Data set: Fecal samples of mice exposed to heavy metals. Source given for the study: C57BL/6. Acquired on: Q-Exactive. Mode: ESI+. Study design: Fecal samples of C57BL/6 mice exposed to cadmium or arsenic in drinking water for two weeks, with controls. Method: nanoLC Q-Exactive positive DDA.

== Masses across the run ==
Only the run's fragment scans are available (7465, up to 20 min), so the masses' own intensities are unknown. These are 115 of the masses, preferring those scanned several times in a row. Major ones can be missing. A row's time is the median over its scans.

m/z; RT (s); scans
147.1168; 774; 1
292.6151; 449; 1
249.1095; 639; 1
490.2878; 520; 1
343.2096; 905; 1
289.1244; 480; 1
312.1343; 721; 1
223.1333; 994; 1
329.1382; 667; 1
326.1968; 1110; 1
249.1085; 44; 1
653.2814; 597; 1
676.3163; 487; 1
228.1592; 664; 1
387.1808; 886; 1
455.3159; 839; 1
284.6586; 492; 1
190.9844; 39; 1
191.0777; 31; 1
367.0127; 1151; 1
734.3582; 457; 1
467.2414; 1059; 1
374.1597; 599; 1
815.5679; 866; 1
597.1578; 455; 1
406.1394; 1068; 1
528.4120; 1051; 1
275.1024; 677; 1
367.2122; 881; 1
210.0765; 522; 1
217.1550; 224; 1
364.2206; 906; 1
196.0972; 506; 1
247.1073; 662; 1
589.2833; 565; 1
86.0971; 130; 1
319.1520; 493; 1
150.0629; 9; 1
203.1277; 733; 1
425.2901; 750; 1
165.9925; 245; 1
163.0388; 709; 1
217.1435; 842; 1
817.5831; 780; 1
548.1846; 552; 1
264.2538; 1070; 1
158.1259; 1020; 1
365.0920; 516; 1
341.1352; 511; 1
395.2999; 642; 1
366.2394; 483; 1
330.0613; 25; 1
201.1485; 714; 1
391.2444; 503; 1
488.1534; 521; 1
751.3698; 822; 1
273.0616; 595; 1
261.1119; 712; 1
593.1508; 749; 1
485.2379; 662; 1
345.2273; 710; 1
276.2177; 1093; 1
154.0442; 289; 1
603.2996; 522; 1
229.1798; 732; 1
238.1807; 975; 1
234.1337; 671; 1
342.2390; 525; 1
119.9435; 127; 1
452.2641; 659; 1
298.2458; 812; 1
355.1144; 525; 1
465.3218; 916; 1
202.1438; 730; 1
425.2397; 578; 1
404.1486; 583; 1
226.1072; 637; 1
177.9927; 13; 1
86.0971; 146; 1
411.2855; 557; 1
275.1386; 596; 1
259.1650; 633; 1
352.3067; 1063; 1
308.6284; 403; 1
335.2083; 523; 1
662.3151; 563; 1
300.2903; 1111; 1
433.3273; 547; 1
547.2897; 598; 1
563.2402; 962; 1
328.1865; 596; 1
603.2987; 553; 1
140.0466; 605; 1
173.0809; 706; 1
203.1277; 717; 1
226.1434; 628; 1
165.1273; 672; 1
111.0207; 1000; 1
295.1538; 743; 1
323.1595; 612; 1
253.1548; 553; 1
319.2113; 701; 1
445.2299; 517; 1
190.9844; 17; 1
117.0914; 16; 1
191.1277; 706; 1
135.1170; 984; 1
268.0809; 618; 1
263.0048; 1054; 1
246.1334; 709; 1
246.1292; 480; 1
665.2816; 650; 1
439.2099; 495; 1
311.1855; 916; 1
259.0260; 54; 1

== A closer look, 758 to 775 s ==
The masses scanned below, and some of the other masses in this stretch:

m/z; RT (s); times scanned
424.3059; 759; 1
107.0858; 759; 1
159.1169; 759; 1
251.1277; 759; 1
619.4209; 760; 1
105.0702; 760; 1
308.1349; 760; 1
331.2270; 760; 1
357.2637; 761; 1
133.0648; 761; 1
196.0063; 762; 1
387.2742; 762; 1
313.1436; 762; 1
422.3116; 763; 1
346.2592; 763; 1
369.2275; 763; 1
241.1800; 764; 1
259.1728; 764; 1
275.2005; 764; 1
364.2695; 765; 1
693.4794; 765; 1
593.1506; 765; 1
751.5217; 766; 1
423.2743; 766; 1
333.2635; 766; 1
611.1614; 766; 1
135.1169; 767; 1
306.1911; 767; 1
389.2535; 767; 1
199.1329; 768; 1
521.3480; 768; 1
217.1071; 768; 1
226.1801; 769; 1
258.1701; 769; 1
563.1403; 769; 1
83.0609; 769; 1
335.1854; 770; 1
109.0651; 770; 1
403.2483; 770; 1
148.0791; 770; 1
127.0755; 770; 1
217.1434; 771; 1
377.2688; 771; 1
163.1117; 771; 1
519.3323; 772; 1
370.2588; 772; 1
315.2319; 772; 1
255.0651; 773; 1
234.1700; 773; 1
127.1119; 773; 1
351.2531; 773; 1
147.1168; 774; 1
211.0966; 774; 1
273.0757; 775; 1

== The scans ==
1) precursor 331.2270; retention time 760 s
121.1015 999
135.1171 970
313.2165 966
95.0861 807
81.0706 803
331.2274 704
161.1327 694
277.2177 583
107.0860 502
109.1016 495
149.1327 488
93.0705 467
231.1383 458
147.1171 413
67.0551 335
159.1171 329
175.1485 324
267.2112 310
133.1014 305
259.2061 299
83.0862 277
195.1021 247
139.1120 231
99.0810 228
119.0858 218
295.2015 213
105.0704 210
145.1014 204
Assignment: Ion formula C21H31O3+; adduct and structure open. Estimated probability 0.99.
Fragment ions:
67.0551 = C5H7+
81.0706 = C6H9+
83.0862 = C6H11+
93.0705 = C7H9+
95.0861 = C7H11+
99.0810 = C6H11O+
105.0704 = C8H9+
107.0860 = C8H11+
109.1016 = C8H13+
119.0858 = C9H11+
121.1015 = C9H13+
133.1014 = C10H13+
135.1171 = C10H15+
139.1120 = C9H15O+
145.1014 = C11H13+
147.1171 = C11H15+
149.1327 = C11H17+
159.1171 = C12H15+
161.1327 = C12H17+
175.1485 = C13H19+
195.1021 = C11H15O3+
231.1383 = C15H19O2+
259.2061 = C18H27O+ (loss of C3H4O2)
267.2112 = C20H27+ (loss of CH2O2 + H2O)
277.2177 = C18H29O2+ (loss of C3H2O)
313.2165 = C21H29O2+ (loss of H2O)
331.2274 = C21H31O3+ precursor

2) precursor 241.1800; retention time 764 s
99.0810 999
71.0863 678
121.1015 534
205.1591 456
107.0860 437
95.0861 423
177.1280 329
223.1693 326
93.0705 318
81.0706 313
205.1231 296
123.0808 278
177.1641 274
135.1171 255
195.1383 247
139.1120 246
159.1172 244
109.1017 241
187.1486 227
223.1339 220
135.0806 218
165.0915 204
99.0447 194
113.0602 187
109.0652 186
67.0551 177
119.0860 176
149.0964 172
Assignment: A weak lead: FA 14:2;O, C14H24O3, [M+H]+. Estimated probability 0.55.
Fragment ions:
67.0551 = C5H7+
71.0863 = C5H11+
81.0706 = C6H9+
93.0705 = C7H9+
95.0861 = C7H11+
99.0447 = C5H7O2+
99.0810 = C6H11O+
107.0860 = C8H11+
109.0652 = C7H9O+
109.1017 = C8H13+
113.0602 = C6H9O2+
119.0860 = C9H11+
121.1015 = C9H13+
123.0808 = C8H11O+
135.1171 = C10H15+
139.1120 = C9H15O+
159.1172 = C12H15+
177.1280 = C12H17O+
177.1641 = C13H21+ (loss of CH2O2 + H2O)
187.1486 = C14H19+ (loss of 3 H2O)
195.1383 = C12H19O2+ (loss of C2H6O)
205.1591 = C14H21O+ (loss of 2 H2O)
223.1693 = C14H23O2+ (loss of H2O)

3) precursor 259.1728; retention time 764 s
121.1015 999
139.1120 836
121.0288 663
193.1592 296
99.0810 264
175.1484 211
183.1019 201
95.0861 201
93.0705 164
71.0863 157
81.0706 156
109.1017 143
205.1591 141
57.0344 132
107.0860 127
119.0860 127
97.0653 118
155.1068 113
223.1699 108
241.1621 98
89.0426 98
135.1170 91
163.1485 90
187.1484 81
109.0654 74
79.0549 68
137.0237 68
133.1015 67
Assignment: Ion formula probably C13H24NO4+. What was isolated is the M+1 isotope of that ion. Estimated probability 0.69.

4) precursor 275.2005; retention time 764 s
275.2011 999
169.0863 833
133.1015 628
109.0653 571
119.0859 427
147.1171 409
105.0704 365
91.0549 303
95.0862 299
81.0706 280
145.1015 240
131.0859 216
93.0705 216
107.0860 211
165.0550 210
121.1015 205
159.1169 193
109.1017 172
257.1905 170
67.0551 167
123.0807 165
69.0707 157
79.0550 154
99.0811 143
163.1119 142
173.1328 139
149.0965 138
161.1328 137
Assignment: Ion formula C18H27O2+; adduct and structure open. Estimated probability 1.00. Likely class: Fatty Acyls.
Fragment ions:
67.0551 = C5H7+
69.0707 = C5H9+
79.0550 = C6H7+
81.0706 = C6H9+
91.0549 = C7H7+
93.0705 = C7H9+
95.0862 = C7H11+
99.0811 = C6H11O+
105.0704 = C8H9+
107.0860 = C8H11+
109.0653 = C7H9O+
109.1017 = C8H13+
119.0859 = C9H11+
121.1015 = C9H13+
123.0807 = C8H11O+
131.0859 = C10H11+
133.1015 = C10H13+
145.1015 = C11H13+
147.1171 = C11H15+
149.0965 = C10H13O+
159.1169 = C12H15+
161.1328 = C12H17+
163.1119 = C11H15O+
173.1328 = C13H17+
257.1905 = C18H25O+ (loss of H2O)
275.2011 = C18H27O2+ precursor

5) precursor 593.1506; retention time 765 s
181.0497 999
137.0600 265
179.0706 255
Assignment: Ion formula probably C27H29O15+. Estimated probability 0.53.
Fragment ions:
137.0600 = C8H9O2+
179.0706 = C10H11O3+
181.0497 = C9H9O4+

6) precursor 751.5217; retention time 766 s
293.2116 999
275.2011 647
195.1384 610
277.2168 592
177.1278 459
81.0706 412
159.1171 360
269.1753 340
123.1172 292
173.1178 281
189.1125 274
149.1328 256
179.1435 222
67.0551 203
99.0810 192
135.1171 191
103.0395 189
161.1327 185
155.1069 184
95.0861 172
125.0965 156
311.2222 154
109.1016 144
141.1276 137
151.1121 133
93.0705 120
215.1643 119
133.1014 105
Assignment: Small ions: 161.1327 C12H17+, 159.1171 C12H15+, 149.1328 C11H17+, 135.1171 C10H15+, 133.1014 C10H13+, 123.1172 C9H15+, 109.1016 C8H13+, 103.0395 C4H7O3+, 99.0810 C6H11O+, 95.0861 C7H11+, 93.0705 C7H9+, 81.0706 C6H9+, 67.0551 C5H7+. Candidate ion formulas, none certain: C39H75O13+, score 0.46; C40H71N4O9+, score 0.08. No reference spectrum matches.

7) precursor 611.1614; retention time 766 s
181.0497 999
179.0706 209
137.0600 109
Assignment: Ion formula probably C27H31O16+. Estimated probability 0.73.
Fragment ions:
137.0600 = C8H9O2+
179.0706 = C10H11O3+
181.0497 = C9H9O4+

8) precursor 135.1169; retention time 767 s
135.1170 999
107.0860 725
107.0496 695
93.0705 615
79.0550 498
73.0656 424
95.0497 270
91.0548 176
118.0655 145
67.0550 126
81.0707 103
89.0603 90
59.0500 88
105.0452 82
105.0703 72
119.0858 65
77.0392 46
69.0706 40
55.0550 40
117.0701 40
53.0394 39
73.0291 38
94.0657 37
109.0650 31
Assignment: Ion formula C10H15+; adduct and structure open. Possibly formed in the source. Estimated probability 1.00.
Fragment ions:
53.0394 = C4H5+ (loss of C6H10)
55.0550 = C4H7+ (loss of C6H8)
67.0550 = C5H7+ (loss of C5H8)
69.0706 = C5H9+ (loss of C5H6)
77.0392 = C6H5+ (loss of C4H10)
79.0550 = C6H7+ (loss of C4H8)
81.0707 = C6H9+ (loss of C4H6)
91.0548 = C7H7+ (loss of C3H8)
93.0705 = C7H9+ (loss of C3H6)
105.0703 = C8H9+ (loss of C2H6)
107.0860 = C8H11+ (loss of C2H4)
119.0858 = C9H11+ (loss of CH4)
135.1170 = C10H15+ precursor

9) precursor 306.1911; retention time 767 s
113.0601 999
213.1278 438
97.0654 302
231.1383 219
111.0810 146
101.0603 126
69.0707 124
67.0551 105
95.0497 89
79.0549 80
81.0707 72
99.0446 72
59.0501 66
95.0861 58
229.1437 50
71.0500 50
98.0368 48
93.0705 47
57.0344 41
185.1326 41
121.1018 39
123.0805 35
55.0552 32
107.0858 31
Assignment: Ion formula probably C14H28NO6+. Estimated probability 0.59.
Fragment ions:
57.0344 = C3H5O+
59.0501 = C3H7O+
67.0551 = C5H7+
69.0707 = C5H9+
71.0500 = C4H7O+
79.0549 = C6H7+
81.0707 = C6H9+
93.0705 = C7H9+
95.0497 = C6H7O+
95.0861 = C7H11+
97.0654 = C6H9O+
99.0446 = C5H7O2+
101.0603 = C5H9O2+
111.0810 = C7H11O+
113.0601 = C6H9O2+
229.1437 = C12H21O4+ (loss of C2H7NO2)

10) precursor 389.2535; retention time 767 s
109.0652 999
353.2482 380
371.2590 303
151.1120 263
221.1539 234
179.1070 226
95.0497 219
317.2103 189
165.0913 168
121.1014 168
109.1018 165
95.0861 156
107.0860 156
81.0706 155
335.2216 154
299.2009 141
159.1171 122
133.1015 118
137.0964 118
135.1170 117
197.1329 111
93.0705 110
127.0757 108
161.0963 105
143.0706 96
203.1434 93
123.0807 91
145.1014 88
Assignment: Mass differences fit 3 H2O to 335.2216. Small ions: 159.1171 C12H15+, 145.1014 C11H13+, 135.1170 C10H15+, 133.1015 C10H13+, 121.1014 C9H13+, 109.1018 C8H13+, 107.0860 C8H11+, 95.0861 C7H11+, 95.0497 C6H7O+, 93.0705 C7H9+, 81.0706 C6H9+. No confident formula. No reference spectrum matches.

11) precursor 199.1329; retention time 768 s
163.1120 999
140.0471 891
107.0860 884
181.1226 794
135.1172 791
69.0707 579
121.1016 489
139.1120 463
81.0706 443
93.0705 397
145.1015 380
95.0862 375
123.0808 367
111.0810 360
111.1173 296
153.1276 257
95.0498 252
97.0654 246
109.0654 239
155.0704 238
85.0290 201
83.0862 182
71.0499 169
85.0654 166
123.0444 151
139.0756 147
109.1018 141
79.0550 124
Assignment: Ion C11H19O3+, likely [M+H]+ of C11H18O3; structure open. Estimated probability 0.84.
Fragment ions:
69.0707 = C5H9+
71.0499 = C4H7O+
79.0550 = C6H7+
81.0706 = C6H9+
83.0862 = C6H11+
85.0290 = C4H5O2+
85.0654 = C5H9O+
93.0705 = C7H9+
95.0498 = C6H7O+
95.0862 = C7H11+
97.0654 = C6H9O+
107.0860 = C8H11+ (loss of C3H8O3)
109.0654 = C7H9O+ (loss of C4H10O2)
109.1018 = C8H13+ (loss of C3H6O3)
111.0810 = C7H11O+ (loss of C4H8O2)
111.1173 = C8H15+ (loss of C3H4O3)
121.1016 = C9H13+ (loss of C2H6O3)
123.0808 = C8H11O+ (loss of C3H8O2)
135.1172 = C10H15+ (loss of CH2O2 + H2O)
139.0756 = C8H11O2+ (loss of C3H8O)
139.1120 = C9H15O+ (loss of C2H4O2)
145.1015 = C11H13+ (loss of 3 H2O)
153.1276 = C10H17O+ (loss of CH2O2)
155.0704 = C8H11O3+ (loss of C3H8)
163.1120 = C11H15O+ (loss of 2 H2O)
181.1226 = C11H17O2+ (loss of H2O)

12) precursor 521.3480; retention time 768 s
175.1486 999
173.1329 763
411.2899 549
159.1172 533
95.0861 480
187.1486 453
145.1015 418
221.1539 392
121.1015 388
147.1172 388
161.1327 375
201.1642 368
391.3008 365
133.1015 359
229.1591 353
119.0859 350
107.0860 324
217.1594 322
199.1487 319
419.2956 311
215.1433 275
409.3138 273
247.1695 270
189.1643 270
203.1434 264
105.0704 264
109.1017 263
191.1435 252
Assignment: Ion formula C30H49O7+; adduct and structure open. Estimated probability 1.00.
Fragment ions:
95.0861 = C7H11+
105.0704 = C8H9+
107.0860 = C8H11+
109.1017 = C8H13+
119.0859 = C9H11+
121.1015 = C9H13+
133.1015 = C10H13+
145.1015 = C11H13+
147.1172 = C11H15+
159.1172 = C12H15+
161.1327 = C12H17+
173.1329 = C13H17+
175.1486 = C13H19+
187.1486 = C14H19+
189.1643 = C14H21+
191.1435 = C13H19O+
199.1487 = C15H19+
201.1642 = C15H21+
203.1434 = C14H19O+
215.1433 = C15H19O+
217.1594 = C15H21O+
221.1539 = C14H21O2+
229.1591 = C16H21O+
247.1695 = C16H23O2+
391.3008 = C28H39O+
409.3138 = C28H41O2+
411.2899 = C27H39O3+
419.2956 = C29H39O2+

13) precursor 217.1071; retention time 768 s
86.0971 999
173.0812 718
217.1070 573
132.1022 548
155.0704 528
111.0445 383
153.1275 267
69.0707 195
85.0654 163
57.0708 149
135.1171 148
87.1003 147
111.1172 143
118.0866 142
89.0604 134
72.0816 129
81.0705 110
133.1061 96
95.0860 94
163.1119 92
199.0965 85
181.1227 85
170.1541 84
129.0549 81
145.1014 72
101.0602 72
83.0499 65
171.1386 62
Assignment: Mass differences fit C5H8O4 to 85.0654. Small ions: 111.1172 C8H15+, 101.0602 C5H9O2+, 95.0860 C7H11+, 89.0604 C4H9O2+, 86.0971 C5H12N+, 85.0654 C5H9O+, 83.0499 C5H7O+, 81.0705 C6H9+, 72.0816 C4H10N+, 69.0707 C5H9+, 57.0708 C4H9+. No confident formula. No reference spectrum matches.

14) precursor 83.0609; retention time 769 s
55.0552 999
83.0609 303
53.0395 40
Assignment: Ion C4H7N2+, likely [M+H]+ of C4H6N2; structure open.

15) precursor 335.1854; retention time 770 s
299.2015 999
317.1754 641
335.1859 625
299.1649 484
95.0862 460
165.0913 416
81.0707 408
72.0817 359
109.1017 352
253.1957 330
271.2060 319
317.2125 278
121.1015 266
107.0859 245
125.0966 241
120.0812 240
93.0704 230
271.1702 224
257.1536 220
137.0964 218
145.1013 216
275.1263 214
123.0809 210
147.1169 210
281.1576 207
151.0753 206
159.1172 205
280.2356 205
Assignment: Mass differences fit H2O to 317.1754, 2 H2O to 299.1649, CH2O2 + H2O to 271.1702. Small ions: 159.1172 C12H15+, 147.1169 C11H15+, 145.1013 C11H13+, 121.1015 C9H13+, 120.0812 C8H10N+, 109.1017 C8H13+, 107.0859 C8H11+, 95.0862 C7H11+, 93.0704 C7H9+, 81.0707 C6H9+, 72.0817 C4H10N+. No confident formula. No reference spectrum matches.

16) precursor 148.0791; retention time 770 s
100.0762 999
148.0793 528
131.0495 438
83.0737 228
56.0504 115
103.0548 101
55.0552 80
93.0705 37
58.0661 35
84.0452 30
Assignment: Ion C6H14NOS+, likely [M+H]+ of C6H13NOS; structure open. Estimated probability 0.94.
Fragment ions:
55.0552 = C4H7+ (loss of C2H7NOS)
56.0504 = C3H6N+ (loss of C3H8OS)
100.0762 = C5H10NO+ (loss of CH4S)
148.0793 = C6H14NOS+ precursor

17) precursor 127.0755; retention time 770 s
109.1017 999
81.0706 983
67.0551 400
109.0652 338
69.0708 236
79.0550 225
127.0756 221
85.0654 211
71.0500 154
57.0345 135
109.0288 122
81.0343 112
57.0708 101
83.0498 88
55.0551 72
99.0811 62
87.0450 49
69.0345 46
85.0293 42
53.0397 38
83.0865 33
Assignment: Ion C7H11O2+, likely [M+H]+ of C7H10O2; structure open. Estimated probability 0.88.
Fragment ions:
55.0551 = C4H7+ (loss of C3H4O2)
57.0345 = C3H5O+ (loss of C4H6O)
57.0708 = C4H9+ (loss of C3H2O2)
67.0551 = C5H7+ (loss of C2H4O2)
69.0345 = C4H5O+ (loss of C3H6O)
69.0708 = C5H9+ (loss of C2H2O2)
71.0500 = C4H7O+ (loss of C3H4O)
79.0550 = C6H7+ (loss of CH4O2)
81.0343 = C5H5O+ (loss of C2H6O)
81.0706 = C6H9+ (loss of CH2O2)
83.0498 = C5H7O+ (loss of C2H4O)
85.0293 = C4H5O2+ (loss of C3H6)
85.0654 = C5H9O+ (loss of C2H2O)
87.0450 = C4H7O2+ (loss of C3H4)
99.0811 = C6H11O+ (loss of CO)
109.0652 = C7H9O+ (loss of H2O)
127.0756 = C7H11O2+ precursor

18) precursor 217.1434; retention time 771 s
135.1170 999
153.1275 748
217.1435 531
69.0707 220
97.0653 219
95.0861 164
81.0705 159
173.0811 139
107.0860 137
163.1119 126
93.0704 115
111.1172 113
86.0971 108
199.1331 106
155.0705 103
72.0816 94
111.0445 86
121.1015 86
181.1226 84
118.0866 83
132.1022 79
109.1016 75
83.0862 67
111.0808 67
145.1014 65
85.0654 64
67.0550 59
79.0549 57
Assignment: Mass differences fit H2O to 199.1331, 3 H2O to 163.1119, CH2O2 + H2O to 153.1275. Small ions: 111.1172 C8H15+, 109.1016 C8H13+, 97.0653 C6H9O+, 95.0861 C7H11+, 86.0971 C5H12N+, 85.0654 C5H9O+, 83.0862 C6H11+, 81.0705 C6H9+, 72.0816 C4H10N+, 69.0707 C5H9+, 67.0550 C5H7+. No confident formula. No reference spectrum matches.

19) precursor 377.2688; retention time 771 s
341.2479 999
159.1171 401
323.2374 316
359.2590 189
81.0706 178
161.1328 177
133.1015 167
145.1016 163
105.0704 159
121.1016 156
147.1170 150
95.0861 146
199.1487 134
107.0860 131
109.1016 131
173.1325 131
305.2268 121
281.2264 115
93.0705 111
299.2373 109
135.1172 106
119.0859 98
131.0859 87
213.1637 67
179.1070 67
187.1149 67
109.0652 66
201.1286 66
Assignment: Tentatively Norcholic acid, CC(CC(=O)O)C1CCC2C3C(O)CC4CC(O)CCC4(C)C3CC(O)C12C (C23H38O5, [M+H-H2O]+). Estimated probability 0.57. Likely class: Steroids and steroid derivatives.
Possible structures (probability):
57% Norcholic acid, CC(CC(=O)O)C1CCC2C3C(O)CC4CC(O)CCC4(C)C3CC(O)C12C as [M+H-H2O]+
6% Noravicholic acid, CC(CC(=O)O)C1C(O)CC2C3C(O)CC4CC(O)CCC4(C)C3CCC21C as [M+H-H2O]+
5% CC(CC(=O)O)C1CCC2C3C=CC4CC(O)CCC4(C)C3CC(O)C12C as [M+H]+
3% Norhyocholic acid, CC(CC(=O)O)C1CCC2C3C(O)C(O)C4CC(O)CCC4(C)C3CCC12C as [M+H-H2O]+
29% something else
Fragment ions:
81.0706 = C6H9+
93.0705 = C7H9+
95.0861 = C7H11+
105.0704 = C8H9+
107.0860 = C8H11+
109.0652 = C7H9O+
109.1016 = C8H13+
119.0859 = C9H11+
121.1016 = C9H13+
131.0859 = C10H11+
133.1015 = C10H13+
135.1172 = C10H15+
145.1016 = C11H13+
147.1170 = C11H15+
159.1171 = C12H15+
161.1328 = C12H17+
173.1325 = C13H17+
179.1070 = C11H15O2+
199.1487 = C15H19+
201.1286 = C14H17O+
213.1637 = C16H21+
281.2264 = C21H29+
299.2373 = C21H31O+ (loss of C2H6O3)
305.2268 = C23H29+
323.2374 = C23H31O+ (loss of 3 H2O)
341.2479 = C23H33O2+ (loss of 2 H2O)
359.2590 = C23H35O3+ (loss of H2O)

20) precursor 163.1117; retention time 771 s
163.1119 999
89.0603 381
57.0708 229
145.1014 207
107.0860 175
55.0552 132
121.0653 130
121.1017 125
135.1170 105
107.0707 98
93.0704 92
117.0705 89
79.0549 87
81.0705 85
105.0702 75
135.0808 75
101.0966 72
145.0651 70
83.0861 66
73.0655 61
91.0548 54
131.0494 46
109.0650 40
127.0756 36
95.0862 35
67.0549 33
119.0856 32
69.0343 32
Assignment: Ion formula C11H15O+; adduct and structure open. Estimated probability 1.00.
Fragment ions:
55.0552 = C4H7+
57.0708 = C4H9+
67.0549 = C5H7+ (loss of C6H8O)
69.0343 = C4H5O+ (loss of C7H10)
73.0655 = C4H9O+ (loss of C7H6)
79.0549 = C6H7+ (loss of C5H8O)
81.0705 = C6H9+ (loss of C5H6O)
83.0861 = C6H11+ (loss of C5H4O)
91.0548 = C7H7+ (loss of C4H8O)
93.0704 = C7H9+ (loss of C4H6O)
95.0862 = C7H11+ (loss of C4H4O)
105.0702 = C8H9+ (loss of C3H6O)
107.0860 = C8H11+ (loss of C3H4O)
109.0650 = C7H9O+ (loss of C4H6)
117.0705 = C9H9+ (loss of C2H6O)
119.0856 = C9H11+ (loss of C2H4O)
121.0653 = C8H9O+ (loss of C3H6)
121.1017 = C9H13+ (loss of C2H2O)
135.0808 = C9H11O+ (loss of C2H4)
135.1170 = C10H15+ (loss of CO)
145.1014 = C11H13+ (loss of H2O)
163.1119 = C11H15O+ precursor

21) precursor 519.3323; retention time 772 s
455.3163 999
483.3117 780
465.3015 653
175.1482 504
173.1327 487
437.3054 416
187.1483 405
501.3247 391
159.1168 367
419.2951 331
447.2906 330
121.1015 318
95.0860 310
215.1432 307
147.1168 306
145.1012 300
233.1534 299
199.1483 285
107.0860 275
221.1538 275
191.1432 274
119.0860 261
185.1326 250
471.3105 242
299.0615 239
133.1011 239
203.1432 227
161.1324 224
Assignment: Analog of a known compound (CC1CCC2(C(=O)O)CCC3(C)C(=CCC4C5(C)C(O)C(O)C(O)C(C)(C)C5CCC43C)C2C1(C)O); mass difference +13.9793, +O -H2. Ion C30H47O7+, neutral C30H46O7. Treat the relationship as a lead only.
Fragment ions:
95.0860 = C7H11+
107.0860 = C8H11+
119.0860 = C9H11+
121.1015 = C9H13+
133.1011 = C10H13+
145.1012 = C11H13+
147.1168 = C11H15+
159.1168 = C12H15+
161.1324 = C12H17+
173.1327 = C13H17+
175.1482 = C13H19+
185.1326 = C14H17+
187.1483 = C14H19+
191.1432 = C13H19O+
199.1483 = C15H19+
203.1432 = C14H19O+
215.1432 = C15H19O+
233.1534 = C15H21O2+
419.2951 = C29H39O2+
437.3054 = C29H41O3+
455.3163 = C29H43O4+ (loss of CH2O2 + H2O)
465.3015 = C30H41O4+ (loss of 3 H2O)
483.3117 = C30H43O5+ (loss of 2 H2O)
501.3247 = C30H45O6+ (loss of H2O)

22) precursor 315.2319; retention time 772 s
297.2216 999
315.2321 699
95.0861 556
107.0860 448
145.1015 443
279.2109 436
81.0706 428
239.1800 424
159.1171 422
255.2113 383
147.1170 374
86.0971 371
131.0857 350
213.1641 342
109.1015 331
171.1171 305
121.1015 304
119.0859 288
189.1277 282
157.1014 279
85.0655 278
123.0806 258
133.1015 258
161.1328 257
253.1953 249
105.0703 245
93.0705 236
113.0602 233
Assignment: Mass differences fit H2O to 297.2216, 2 H2O to 279.2109, C2H4O2 to 255.2113. Small ions: 171.1171 C13H15+, 161.1328 C12H17+, 159.1171 C12H15+, 157.1014 C12H13+, 147.1170 C11H15+, 145.1015 C11H13+, 133.1015 C10H13+, 131.0857 C10H11+, 121.1015 C9H13+, 119.0859 C9H11+, 113.0602 C6H9O2+, 109.1015 C8H13+, 107.0860 C8H11+, 105.0703 C8H9+, 95.0861 C7H11+, 93.0705 C7H9+, 86.0971 C5H12N+, 85.0655 C5H9O+, 81.0706 C6H9+. No confident formula. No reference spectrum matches.

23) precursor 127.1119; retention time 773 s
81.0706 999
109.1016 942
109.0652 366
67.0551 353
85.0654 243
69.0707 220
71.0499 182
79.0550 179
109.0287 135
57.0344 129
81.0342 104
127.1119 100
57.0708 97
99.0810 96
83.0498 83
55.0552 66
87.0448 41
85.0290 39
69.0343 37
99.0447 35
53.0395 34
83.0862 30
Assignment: Ion C8H15O+, likely [M+H]+ of C8H14O; structure open. Estimated probability 0.86.
Fragment ions:
55.0552 = C4H7+ (loss of C4H8O)
57.0344 = C3H5O+ (loss of C5H10)
57.0708 = C4H9+ (loss of C4H6O)
67.0551 = C5H7+ (loss of C3H8O)
69.0707 = C5H9+ (loss of C3H6O)
71.0499 = C4H7O+ (loss of C4H8)
79.0550 = C6H7+
81.0706 = C6H9+ (loss of C2H6O)
83.0498 = C5H7O+ (loss of C3H8)
85.0654 = C5H9O+ (loss of C3H6)
99.0810 = C6H11O+ (loss of C2H4)
109.1016 = C8H13+ (loss of H2O)
127.1119 = C8H15O+ precursor

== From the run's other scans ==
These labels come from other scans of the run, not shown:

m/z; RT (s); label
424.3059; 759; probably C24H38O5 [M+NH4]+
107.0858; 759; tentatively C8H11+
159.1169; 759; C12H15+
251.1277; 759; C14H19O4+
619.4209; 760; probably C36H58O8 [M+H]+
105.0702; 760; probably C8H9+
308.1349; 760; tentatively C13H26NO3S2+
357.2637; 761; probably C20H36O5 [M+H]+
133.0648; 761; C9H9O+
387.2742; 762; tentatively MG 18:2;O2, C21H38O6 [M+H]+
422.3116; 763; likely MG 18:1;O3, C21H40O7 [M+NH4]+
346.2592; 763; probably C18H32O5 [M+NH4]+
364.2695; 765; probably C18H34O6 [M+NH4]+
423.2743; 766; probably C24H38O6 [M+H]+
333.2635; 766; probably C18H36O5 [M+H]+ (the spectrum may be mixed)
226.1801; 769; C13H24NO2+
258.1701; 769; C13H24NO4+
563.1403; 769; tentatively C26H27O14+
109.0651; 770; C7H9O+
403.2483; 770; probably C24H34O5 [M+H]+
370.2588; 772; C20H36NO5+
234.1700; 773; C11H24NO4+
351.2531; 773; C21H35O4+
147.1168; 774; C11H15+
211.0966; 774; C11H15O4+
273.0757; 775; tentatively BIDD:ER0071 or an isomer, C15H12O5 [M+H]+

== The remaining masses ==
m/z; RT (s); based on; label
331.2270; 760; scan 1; C21H31O3+
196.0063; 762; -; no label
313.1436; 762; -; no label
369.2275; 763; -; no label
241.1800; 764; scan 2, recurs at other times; tentatively FA 14:2;O, C14H24O3 [M+H]+ (perhaps background, or a peak's tail)
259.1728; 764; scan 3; perhaps an isotope peak of C13H24NO4+
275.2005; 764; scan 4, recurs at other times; C18H27O2+ (perhaps background, or a peak's tail)
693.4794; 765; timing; probably [2M+H]+ of the molecule that gives 364.2695 (C18H34O6)
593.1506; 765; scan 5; tentatively C27H29O15+
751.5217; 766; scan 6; no label
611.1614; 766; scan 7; tentatively C27H31O16+
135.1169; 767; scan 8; C10H15+
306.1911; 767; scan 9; tentatively C14H28NO6+
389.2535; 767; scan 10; no label
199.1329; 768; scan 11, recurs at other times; probably C11H18O3 [M+H]+ (perhaps background, or a peak's tail)
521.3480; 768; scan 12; C30H49O7+
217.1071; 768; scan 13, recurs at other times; no label (perhaps background, or a peak's tail)
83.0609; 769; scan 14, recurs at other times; probably C4H6N2 [M+H]+ (perhaps background, or a peak's tail)
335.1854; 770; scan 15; no label
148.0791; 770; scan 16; probably C6H13NOS [M+H]+
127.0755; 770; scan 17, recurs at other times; probably C7H10O2 [M+H]+ (perhaps background, or a peak's tail)
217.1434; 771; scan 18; no label
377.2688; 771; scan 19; tentatively Norcholic acid, C23H38O5 [M+H-H2O]+
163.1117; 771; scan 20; C11H15O+
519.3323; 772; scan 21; C30H47O7+
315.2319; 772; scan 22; no label
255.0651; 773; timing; probably [M+H-H2O]+ of the molecule that gives 273.0757 (tentatively BIDD:ER0071 or an isomer)
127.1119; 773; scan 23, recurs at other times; probably C8H14O [M+H]+ (perhaps background, or a peak's tail)

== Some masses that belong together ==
- At 765 s, 2 masses probably come from one molecule, C18H34O6: 364.2695 [M+NH4]+ and 693.4794 [2M+H]+.
- At 775 s, 2 masses probably come from one molecule, tentatively BIDD:ER0071 or an isomer (C15H12O5): 273.0757 [M+H]+ and 255.0651 [M+H-H2O]+.